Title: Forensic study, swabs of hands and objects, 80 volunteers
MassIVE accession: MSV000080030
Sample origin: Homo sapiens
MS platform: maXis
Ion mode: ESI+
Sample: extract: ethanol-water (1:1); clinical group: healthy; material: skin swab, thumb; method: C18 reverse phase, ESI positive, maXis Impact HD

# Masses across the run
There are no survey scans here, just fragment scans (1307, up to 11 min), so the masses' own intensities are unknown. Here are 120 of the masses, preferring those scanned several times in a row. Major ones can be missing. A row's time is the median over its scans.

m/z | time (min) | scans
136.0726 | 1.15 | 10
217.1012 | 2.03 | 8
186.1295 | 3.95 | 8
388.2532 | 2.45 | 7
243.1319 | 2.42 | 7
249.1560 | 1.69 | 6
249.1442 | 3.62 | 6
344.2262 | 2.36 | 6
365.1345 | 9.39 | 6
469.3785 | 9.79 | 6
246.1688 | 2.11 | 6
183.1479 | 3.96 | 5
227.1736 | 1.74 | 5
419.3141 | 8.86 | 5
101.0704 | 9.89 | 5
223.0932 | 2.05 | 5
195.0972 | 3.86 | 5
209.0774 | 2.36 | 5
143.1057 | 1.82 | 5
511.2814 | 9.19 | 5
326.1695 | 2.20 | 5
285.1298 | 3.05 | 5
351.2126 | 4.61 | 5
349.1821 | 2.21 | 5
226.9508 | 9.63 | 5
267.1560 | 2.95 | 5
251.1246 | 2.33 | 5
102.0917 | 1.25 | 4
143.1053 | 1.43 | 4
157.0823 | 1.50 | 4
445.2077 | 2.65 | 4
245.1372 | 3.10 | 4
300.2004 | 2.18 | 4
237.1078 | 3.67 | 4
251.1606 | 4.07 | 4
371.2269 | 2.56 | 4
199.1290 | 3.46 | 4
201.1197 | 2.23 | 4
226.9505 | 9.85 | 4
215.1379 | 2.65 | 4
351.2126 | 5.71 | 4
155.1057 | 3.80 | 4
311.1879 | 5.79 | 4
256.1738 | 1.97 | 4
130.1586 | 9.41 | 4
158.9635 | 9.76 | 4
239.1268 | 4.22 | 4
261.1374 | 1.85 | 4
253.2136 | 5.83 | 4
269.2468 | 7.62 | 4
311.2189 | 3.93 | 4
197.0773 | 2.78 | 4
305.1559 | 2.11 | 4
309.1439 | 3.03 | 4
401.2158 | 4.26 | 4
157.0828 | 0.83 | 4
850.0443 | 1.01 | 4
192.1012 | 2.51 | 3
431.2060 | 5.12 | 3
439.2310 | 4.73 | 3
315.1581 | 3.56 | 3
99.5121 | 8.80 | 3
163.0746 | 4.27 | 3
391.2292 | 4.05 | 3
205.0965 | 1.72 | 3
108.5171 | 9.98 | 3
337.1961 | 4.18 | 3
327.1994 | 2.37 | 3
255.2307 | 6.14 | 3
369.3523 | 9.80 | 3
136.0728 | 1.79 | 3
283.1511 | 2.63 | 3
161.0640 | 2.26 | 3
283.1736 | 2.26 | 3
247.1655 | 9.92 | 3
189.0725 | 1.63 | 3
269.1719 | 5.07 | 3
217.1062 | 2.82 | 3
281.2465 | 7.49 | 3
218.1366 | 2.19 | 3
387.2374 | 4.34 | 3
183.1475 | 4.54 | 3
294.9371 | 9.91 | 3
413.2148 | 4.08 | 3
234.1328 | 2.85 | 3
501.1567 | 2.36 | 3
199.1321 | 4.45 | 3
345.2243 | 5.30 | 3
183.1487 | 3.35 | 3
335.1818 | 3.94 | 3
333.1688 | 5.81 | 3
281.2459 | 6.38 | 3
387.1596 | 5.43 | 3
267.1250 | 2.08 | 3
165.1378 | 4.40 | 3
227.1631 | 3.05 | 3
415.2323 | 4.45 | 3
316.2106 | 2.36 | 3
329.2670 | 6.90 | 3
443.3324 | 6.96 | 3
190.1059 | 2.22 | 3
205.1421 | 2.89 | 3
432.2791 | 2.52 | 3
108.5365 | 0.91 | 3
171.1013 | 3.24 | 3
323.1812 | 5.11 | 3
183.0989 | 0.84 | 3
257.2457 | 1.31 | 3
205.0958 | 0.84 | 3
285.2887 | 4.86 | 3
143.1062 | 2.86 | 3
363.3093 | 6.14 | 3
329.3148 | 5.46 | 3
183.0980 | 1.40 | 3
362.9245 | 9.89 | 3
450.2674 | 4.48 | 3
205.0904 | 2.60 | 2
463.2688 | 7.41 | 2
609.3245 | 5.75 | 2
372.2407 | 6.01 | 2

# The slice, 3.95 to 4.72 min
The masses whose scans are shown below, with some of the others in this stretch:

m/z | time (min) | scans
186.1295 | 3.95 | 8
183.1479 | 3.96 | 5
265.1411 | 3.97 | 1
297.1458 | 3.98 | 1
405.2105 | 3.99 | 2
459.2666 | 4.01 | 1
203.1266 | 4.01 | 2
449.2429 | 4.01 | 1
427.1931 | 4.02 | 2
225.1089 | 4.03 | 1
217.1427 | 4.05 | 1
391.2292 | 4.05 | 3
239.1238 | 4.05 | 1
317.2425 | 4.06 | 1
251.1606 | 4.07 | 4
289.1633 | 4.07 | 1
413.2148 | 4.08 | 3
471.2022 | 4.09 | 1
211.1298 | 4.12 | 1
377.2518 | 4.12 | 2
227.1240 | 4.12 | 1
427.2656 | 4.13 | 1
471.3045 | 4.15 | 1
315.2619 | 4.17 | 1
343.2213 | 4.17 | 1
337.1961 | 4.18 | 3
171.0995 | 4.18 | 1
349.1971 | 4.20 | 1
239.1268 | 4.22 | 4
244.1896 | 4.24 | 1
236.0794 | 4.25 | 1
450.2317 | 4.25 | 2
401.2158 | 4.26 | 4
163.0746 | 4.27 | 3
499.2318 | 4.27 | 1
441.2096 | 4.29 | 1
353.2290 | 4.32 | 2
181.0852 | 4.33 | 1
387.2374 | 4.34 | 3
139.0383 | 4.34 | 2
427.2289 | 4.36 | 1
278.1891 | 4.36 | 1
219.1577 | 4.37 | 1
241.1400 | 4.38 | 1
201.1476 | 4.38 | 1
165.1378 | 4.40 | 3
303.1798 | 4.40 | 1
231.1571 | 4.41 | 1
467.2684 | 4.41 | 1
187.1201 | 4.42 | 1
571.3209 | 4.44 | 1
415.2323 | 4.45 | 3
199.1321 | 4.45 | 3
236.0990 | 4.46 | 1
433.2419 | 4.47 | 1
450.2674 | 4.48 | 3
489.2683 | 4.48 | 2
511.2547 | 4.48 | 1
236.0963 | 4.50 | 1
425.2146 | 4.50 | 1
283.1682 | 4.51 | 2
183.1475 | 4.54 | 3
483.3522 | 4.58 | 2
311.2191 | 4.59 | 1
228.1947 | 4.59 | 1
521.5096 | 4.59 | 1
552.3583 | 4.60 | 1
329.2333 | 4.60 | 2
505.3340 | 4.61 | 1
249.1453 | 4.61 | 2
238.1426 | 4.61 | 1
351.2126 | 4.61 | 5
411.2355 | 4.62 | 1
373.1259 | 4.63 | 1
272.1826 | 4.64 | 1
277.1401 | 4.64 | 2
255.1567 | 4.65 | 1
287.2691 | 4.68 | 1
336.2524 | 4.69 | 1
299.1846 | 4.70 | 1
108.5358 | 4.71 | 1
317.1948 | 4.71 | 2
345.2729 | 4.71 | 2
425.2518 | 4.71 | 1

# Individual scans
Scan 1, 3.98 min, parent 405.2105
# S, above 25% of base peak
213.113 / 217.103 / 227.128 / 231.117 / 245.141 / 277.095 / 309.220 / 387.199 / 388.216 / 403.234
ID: Neutral losses: H2O to 387.199.

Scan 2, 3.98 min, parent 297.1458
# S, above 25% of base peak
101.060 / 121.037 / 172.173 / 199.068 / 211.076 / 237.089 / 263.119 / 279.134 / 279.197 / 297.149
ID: Tentative composition C19H21O3+. A better scan would help confirm this. Some main peaks are unassigned, so the spectrum may be mixed.

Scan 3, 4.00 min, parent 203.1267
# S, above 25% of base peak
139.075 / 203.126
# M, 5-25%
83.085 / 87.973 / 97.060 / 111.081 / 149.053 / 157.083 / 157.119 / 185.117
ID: The ion is C10H19O4+.

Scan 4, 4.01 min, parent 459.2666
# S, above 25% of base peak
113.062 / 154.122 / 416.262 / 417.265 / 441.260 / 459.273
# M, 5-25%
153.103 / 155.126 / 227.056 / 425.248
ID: Neutral losses: HNCO to 416.262.

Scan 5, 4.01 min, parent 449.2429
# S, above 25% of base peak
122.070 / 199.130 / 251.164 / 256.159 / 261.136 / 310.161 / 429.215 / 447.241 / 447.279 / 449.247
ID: Unassigned.

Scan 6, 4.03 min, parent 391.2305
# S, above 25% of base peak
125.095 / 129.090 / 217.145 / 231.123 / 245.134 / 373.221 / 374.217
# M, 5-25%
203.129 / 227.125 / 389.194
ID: Tentative composition C20H33F2O5+. A better scan would help confirm this.

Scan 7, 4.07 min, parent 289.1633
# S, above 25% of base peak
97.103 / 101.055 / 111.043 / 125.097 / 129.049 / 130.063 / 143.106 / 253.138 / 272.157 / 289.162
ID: Tentative composition C14H25O6+. Some main peaks are unassigned, so the spectrum may be mixed.

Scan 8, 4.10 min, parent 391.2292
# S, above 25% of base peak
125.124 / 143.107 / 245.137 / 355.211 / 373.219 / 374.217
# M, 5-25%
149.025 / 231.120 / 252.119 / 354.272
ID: Tentative composition C20H33F2O5+. A better scan would help confirm this.

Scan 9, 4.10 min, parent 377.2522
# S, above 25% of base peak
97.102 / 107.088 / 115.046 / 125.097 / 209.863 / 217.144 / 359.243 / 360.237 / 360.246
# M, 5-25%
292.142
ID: Neutral losses: H2O to 359.243. Fragments with one fitting formula: 97.102 C7H13+.

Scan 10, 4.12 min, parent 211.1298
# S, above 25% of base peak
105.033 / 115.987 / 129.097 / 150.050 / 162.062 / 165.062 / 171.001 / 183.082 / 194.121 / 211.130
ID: Tentative composition C10H20NaO3+. This ion alone may not settle the call. Some main peaks are unassigned, so the spectrum may be mixed.

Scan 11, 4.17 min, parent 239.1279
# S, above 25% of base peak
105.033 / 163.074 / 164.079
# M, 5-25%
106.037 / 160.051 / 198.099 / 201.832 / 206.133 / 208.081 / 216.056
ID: Ion C13H19O4+, likely [M+H]+ of C13H18O4; structure open.

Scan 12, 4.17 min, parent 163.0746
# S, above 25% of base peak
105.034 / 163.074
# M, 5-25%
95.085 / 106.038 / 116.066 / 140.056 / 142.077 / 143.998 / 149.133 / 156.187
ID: Ion C10H11O2+, likely [M+H]+ of C10H10O2; structure open.

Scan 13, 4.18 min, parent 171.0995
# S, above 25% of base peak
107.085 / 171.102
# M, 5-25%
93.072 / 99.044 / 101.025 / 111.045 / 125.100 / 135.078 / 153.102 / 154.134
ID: Neutral losses: 2 H2O to 135.078. Fragments with one fitting formula: 107.085 C8H11+.

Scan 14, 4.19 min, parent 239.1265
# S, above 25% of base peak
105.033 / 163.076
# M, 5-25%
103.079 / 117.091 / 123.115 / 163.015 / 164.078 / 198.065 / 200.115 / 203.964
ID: Ion C13H19O4+, likely [M+H]+ of C13H18O4; structure open. A better scan would help confirm this. Confidence 0.93.
Chance of each structure for C13H18O4 [M+H]+: 0.17 1-(2-hydroxypropoxy)propan-2-yl benzoate, CC(O)COCC(C)OC(=O)c1ccccc1; 0.08 1-(1-hydroxypropan-2-yloxy)propan-2-yl benzoate, CC(CO)OCC(C)OC(=O)c1ccccc1; 0.08 2-(2-hydroxypropoxy)propyl benzoate, CC(O)COC(C)COC(=O)c1ccccc1; 0.05 3-(3-hydroxypropoxy)propyl benzoate, O=C(OCCCOCCCO)c1ccccc1; 0.04 2-(1-hydroxypropan-2-yloxy)propyl benzoate, CC(CO)OC(C)COC(=O)c1ccccc1; 0.58 something else
Peak formulas, by exact mass: 105.033: C7H5O+; 117.091: C6H13O2+; 163.076: C10H11O2+ (loss of C3H8O2)

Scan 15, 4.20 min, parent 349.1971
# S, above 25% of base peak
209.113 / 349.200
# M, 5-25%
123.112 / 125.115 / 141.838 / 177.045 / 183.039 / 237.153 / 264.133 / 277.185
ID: Tentative composition C18H30NaO5+. This ion alone may not settle the call. Some main peaks are unassigned, so the spectrum may be mixed.

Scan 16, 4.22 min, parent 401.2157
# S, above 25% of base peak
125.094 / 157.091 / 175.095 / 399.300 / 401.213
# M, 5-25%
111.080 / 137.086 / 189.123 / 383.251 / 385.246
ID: Tentative composition C20H33O8+. This ion alone may not settle the call. Some main peaks are unassigned, so the spectrum may be mixed.

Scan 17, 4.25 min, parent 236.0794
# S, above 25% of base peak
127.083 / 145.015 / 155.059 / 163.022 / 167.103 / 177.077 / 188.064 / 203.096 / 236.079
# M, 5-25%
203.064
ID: Neutral losses: C3H9NO2 to 145.015.

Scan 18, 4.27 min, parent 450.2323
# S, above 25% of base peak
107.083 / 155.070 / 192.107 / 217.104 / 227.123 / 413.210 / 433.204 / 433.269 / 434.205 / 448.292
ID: The ion is C20H36NO10+. A better scan would help confirm this.

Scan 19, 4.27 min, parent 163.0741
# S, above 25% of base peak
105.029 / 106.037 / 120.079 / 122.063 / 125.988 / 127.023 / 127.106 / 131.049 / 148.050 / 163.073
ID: Neutral losses: CH4O to 131.049.

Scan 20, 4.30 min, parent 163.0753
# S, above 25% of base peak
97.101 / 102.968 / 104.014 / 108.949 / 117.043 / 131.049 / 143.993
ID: Tentative composition C10H11O2+. A better scan would help confirm this. Some main peaks are unassigned, so the spectrum may be mixed.

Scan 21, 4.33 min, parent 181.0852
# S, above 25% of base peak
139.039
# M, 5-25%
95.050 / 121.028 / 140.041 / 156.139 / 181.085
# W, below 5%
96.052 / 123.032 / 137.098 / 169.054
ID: [M+H]+ of C10H12O3; best candidate, uncertain: Propylparaben, CCCOC(=O)c1ccc(O)cc1. A better scan would help confirm this. Confidence 0.52.
Chance of each structure for C10H12O3 [M+H]+: 0.52 Propylparaben, CCCOC(=O)c1ccc(O)cc1; 0.08 Isopropylparaben, CC(C)OC(=O)c1ccc(O)cc1; 0.40 something else
Peak formulas, by exact mass: 121.028: C7H5O2+ (loss of C3H8O); 139.039: C7H7O3+ (loss of C3H6); 181.085: precursor

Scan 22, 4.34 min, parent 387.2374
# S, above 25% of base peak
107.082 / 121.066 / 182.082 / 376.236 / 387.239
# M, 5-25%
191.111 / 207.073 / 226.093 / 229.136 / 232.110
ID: Tentative composition C20H35O7+. This ion alone may not settle the call. Some main peaks are unassigned, so the spectrum may be mixed.

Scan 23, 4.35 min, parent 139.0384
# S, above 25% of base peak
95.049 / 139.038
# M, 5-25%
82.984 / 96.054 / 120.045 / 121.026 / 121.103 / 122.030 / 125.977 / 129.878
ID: The ion is C7H7O3+. A better scan would help confirm this.

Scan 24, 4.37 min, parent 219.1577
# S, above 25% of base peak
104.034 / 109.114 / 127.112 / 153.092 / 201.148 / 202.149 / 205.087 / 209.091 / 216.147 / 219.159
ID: Tentatively the lipid MG 8:0 (C11H22O4, [M+H]+). Some main peaks are unassigned, so the spectrum may be mixed.

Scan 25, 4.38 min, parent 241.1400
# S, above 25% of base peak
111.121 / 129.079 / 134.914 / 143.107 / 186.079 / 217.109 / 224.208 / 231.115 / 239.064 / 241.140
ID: Appears at about the same time as scan 24, and together they fit one molecule, C11H22O4, as [M+H]+ there and [M+Na]+ here. So this ion is probably C11H22NaO4+.

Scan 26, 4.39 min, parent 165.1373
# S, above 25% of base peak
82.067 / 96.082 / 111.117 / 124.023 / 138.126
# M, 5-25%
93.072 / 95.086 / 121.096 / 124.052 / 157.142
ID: Tentative composition C10H17N2+. A better scan would help confirm this.

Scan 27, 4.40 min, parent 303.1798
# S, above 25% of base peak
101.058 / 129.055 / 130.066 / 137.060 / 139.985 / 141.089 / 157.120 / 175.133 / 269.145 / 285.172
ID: Tentative composition C15H27O6+. Some main peaks are unassigned, so the spectrum may be mixed.

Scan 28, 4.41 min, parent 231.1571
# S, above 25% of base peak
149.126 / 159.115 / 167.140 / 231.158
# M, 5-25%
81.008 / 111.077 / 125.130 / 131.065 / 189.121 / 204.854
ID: Tentative composition C12H23O4+. A better scan would help confirm this. Some main peaks are unassigned, so the spectrum may be mixed.

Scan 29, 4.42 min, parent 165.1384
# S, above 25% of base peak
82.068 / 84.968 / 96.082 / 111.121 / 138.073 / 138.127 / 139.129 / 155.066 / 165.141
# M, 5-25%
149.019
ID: Tentative composition C10H17N2+. Some main peaks are unassigned, so the spectrum may be mixed.

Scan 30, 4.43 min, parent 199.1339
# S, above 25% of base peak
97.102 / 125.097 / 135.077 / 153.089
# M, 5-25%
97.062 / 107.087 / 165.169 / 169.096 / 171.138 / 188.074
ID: The ion is C11H19O3+. A better scan would help confirm this.

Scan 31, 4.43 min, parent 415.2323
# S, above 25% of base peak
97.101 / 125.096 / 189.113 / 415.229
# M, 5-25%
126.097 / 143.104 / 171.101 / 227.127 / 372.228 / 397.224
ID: Tentative composition C21H35O8+. This ion alone may not settle the call.

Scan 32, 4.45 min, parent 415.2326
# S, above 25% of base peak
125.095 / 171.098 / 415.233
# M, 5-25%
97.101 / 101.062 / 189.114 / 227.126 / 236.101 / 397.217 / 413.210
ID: Fragments with one fitting formula: 97.101 C7H13+.

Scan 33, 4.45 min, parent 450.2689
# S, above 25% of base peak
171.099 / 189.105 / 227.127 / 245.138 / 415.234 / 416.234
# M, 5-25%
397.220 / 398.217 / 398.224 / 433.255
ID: Tentative composition C21H40NO9+.
Peak formulas, by exact mass: 227.127: C12H19O4+; 245.138: C12H21O5+; 397.220: C21H33O7+ (loss of 2 H2O + NH3); 398.217: C20H32NO7+; 415.234: C21H35O8+ (loss of H2O + NH3)

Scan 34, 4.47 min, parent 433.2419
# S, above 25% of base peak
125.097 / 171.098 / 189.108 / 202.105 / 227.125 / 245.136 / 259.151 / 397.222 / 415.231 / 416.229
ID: Tentative composition C21H37O9+.

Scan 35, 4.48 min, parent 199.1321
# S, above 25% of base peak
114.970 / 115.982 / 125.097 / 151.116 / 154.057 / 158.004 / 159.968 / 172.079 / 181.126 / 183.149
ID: The ion is C11H19O3+. A better scan would help confirm this. Some main peaks are unassigned, so the spectrum may be mixed.

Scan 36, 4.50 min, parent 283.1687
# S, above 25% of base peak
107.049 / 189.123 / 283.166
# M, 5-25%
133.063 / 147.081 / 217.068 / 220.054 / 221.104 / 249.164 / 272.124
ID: Ion C19H23O2+, likely [M+H]+ of C19H22O2; structure open. Confidence 0.75.
Peak formulas, by exact mass: 107.049: C7H7O+; 147.081: C10H11O+; 283.166: precursor

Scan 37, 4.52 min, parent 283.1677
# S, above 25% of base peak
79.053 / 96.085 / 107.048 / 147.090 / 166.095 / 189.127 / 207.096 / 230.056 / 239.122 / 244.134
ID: No confident match or formula.

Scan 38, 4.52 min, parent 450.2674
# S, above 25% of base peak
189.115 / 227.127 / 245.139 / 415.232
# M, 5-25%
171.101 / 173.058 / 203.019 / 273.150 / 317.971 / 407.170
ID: The ion is C21H40NO9+. A better scan would help confirm this. Confidence 0.98.
Peak formulas, by exact mass: 171.101: C9H15O3+; 173.058: C11H9O2+; 189.115: C12H15NO+•; 203.019: C7H7O7+; 227.127: C12H19O4+; 245.139: C12H21O5+; 415.232: C21H35O8+ (loss of H2O + NH3)

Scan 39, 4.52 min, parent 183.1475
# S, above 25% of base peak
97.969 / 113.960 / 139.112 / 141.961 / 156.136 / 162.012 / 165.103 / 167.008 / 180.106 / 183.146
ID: Neutral losses: HCN to 156.136.

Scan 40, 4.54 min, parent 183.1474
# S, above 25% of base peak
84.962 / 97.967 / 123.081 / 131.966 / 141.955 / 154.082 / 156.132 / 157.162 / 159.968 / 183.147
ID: Tentative composition C10H19N2O+. A better scan would help confirm this. Some main peaks are unassigned, so the spectrum may be mixed.

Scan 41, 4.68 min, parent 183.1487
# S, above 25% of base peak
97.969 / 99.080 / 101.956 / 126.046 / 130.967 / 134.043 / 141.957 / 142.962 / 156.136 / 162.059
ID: Tentative composition C10H19N2O+. The call may need more than this one scan. Some main peaks are unassigned, so the spectrum may be mixed.

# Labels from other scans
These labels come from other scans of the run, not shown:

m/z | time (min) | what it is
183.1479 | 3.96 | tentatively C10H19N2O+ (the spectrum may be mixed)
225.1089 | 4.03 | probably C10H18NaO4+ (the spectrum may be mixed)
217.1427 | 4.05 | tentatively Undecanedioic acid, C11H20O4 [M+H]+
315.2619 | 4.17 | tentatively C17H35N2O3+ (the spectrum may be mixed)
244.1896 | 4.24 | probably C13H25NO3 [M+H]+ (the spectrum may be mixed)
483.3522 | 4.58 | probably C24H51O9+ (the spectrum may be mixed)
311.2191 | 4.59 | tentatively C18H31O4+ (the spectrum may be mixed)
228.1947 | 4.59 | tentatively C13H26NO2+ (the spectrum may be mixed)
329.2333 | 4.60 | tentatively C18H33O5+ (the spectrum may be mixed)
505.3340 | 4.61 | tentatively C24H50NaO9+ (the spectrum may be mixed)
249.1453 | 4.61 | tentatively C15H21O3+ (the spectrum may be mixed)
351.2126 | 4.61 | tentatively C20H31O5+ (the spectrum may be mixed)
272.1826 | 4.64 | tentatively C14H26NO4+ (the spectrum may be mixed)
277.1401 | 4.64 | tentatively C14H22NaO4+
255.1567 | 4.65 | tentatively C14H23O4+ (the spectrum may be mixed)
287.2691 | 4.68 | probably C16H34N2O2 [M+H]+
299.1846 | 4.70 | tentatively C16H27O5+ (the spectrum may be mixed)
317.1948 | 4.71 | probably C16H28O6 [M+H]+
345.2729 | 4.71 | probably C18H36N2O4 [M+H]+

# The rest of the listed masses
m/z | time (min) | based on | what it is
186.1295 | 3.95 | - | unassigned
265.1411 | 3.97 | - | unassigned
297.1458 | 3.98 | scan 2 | tentatively C19H21O3+ (the spectrum may be mixed)
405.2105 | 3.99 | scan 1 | unassigned
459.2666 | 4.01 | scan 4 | unassigned
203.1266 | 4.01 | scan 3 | probably C10H19O4+
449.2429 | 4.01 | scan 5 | unassigned
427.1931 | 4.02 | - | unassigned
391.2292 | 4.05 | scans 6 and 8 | tentatively C20H33F2O5+
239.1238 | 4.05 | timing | probably [M+Na]+ of the molecule that gives 217.1427 (tentatively Undecanedioic acid)
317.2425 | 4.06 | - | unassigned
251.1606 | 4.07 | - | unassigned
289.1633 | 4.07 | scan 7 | tentatively C14H25O6+ (the spectrum may be mixed)
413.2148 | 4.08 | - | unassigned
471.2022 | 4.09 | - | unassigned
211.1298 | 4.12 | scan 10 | tentatively C10H20NaO3+ (the spectrum may be mixed)
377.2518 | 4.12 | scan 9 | unassigned
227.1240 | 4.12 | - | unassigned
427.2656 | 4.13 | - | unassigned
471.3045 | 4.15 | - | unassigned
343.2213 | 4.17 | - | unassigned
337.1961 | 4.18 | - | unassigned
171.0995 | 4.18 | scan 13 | unassigned
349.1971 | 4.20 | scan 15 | tentatively C18H30NaO5+ (the spectrum may be mixed)
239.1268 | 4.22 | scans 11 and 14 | probably C13H18O4 [M+H]+
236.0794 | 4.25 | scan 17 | unassigned
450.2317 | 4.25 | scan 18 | probably C20H36NO10+
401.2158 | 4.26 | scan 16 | tentatively C20H33O8+ (the spectrum may be mixed)
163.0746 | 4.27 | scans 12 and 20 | probably C10H10O2 [M+H]+
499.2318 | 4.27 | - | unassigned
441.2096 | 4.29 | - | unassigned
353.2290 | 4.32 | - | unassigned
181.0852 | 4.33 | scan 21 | tentatively Propylparaben, C10H12O3 [M+H]+
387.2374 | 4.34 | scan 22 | tentatively C20H35O7+ (the spectrum may be mixed)
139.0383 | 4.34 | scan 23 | probably C7H7O3+
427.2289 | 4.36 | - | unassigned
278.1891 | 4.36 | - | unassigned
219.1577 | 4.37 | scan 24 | tentatively MG 8:0, C11H22O4 [M+H]+ (the spectrum may be mixed)
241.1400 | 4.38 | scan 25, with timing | probably [M+Na]+ of the molecule that gives 219.1577 (tentatively MG 8:0)
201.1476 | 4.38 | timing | probably [M+H-H2O]+ of the molecule that gives 219.1577 (tentatively MG 8:0)
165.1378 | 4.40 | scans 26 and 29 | tentatively C10H17N2+
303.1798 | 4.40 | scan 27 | tentatively C15H27O6+ (the spectrum may be mixed)
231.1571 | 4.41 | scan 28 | tentatively C12H23O4+ (the spectrum may be mixed)
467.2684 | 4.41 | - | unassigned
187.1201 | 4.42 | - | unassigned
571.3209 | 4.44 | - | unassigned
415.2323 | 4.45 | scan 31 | tentatively C21H35O8+
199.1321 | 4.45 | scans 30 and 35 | probably C11H19O3+
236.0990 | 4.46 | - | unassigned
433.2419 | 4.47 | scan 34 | tentatively C21H37O9+
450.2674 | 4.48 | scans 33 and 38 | tentatively C21H40NO9+
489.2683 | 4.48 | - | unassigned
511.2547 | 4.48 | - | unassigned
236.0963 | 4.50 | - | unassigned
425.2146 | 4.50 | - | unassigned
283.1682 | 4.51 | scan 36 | probably C19H22O2 [M+H]+
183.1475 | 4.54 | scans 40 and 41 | tentatively C10H19N2O+ (the spectrum may be mixed)
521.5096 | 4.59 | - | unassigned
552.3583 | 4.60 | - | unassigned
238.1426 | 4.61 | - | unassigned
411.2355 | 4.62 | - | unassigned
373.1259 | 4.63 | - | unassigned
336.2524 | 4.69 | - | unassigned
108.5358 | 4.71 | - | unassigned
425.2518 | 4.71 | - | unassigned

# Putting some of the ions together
- At 4.05 min, 2 masses probably come from one molecule, tentatively Undecanedioic acid (C11H20O4): 217.1427 [M+H]+ and 239.1238 [M+Na]+.
- At 4.37 min, 3 masses probably come from one molecule, tentatively MG 8:0 (C11H22O4): 219.1577 [M+H]+, 241.1400 [M+Na]+ and 201.1476 [M+H-H2O]+.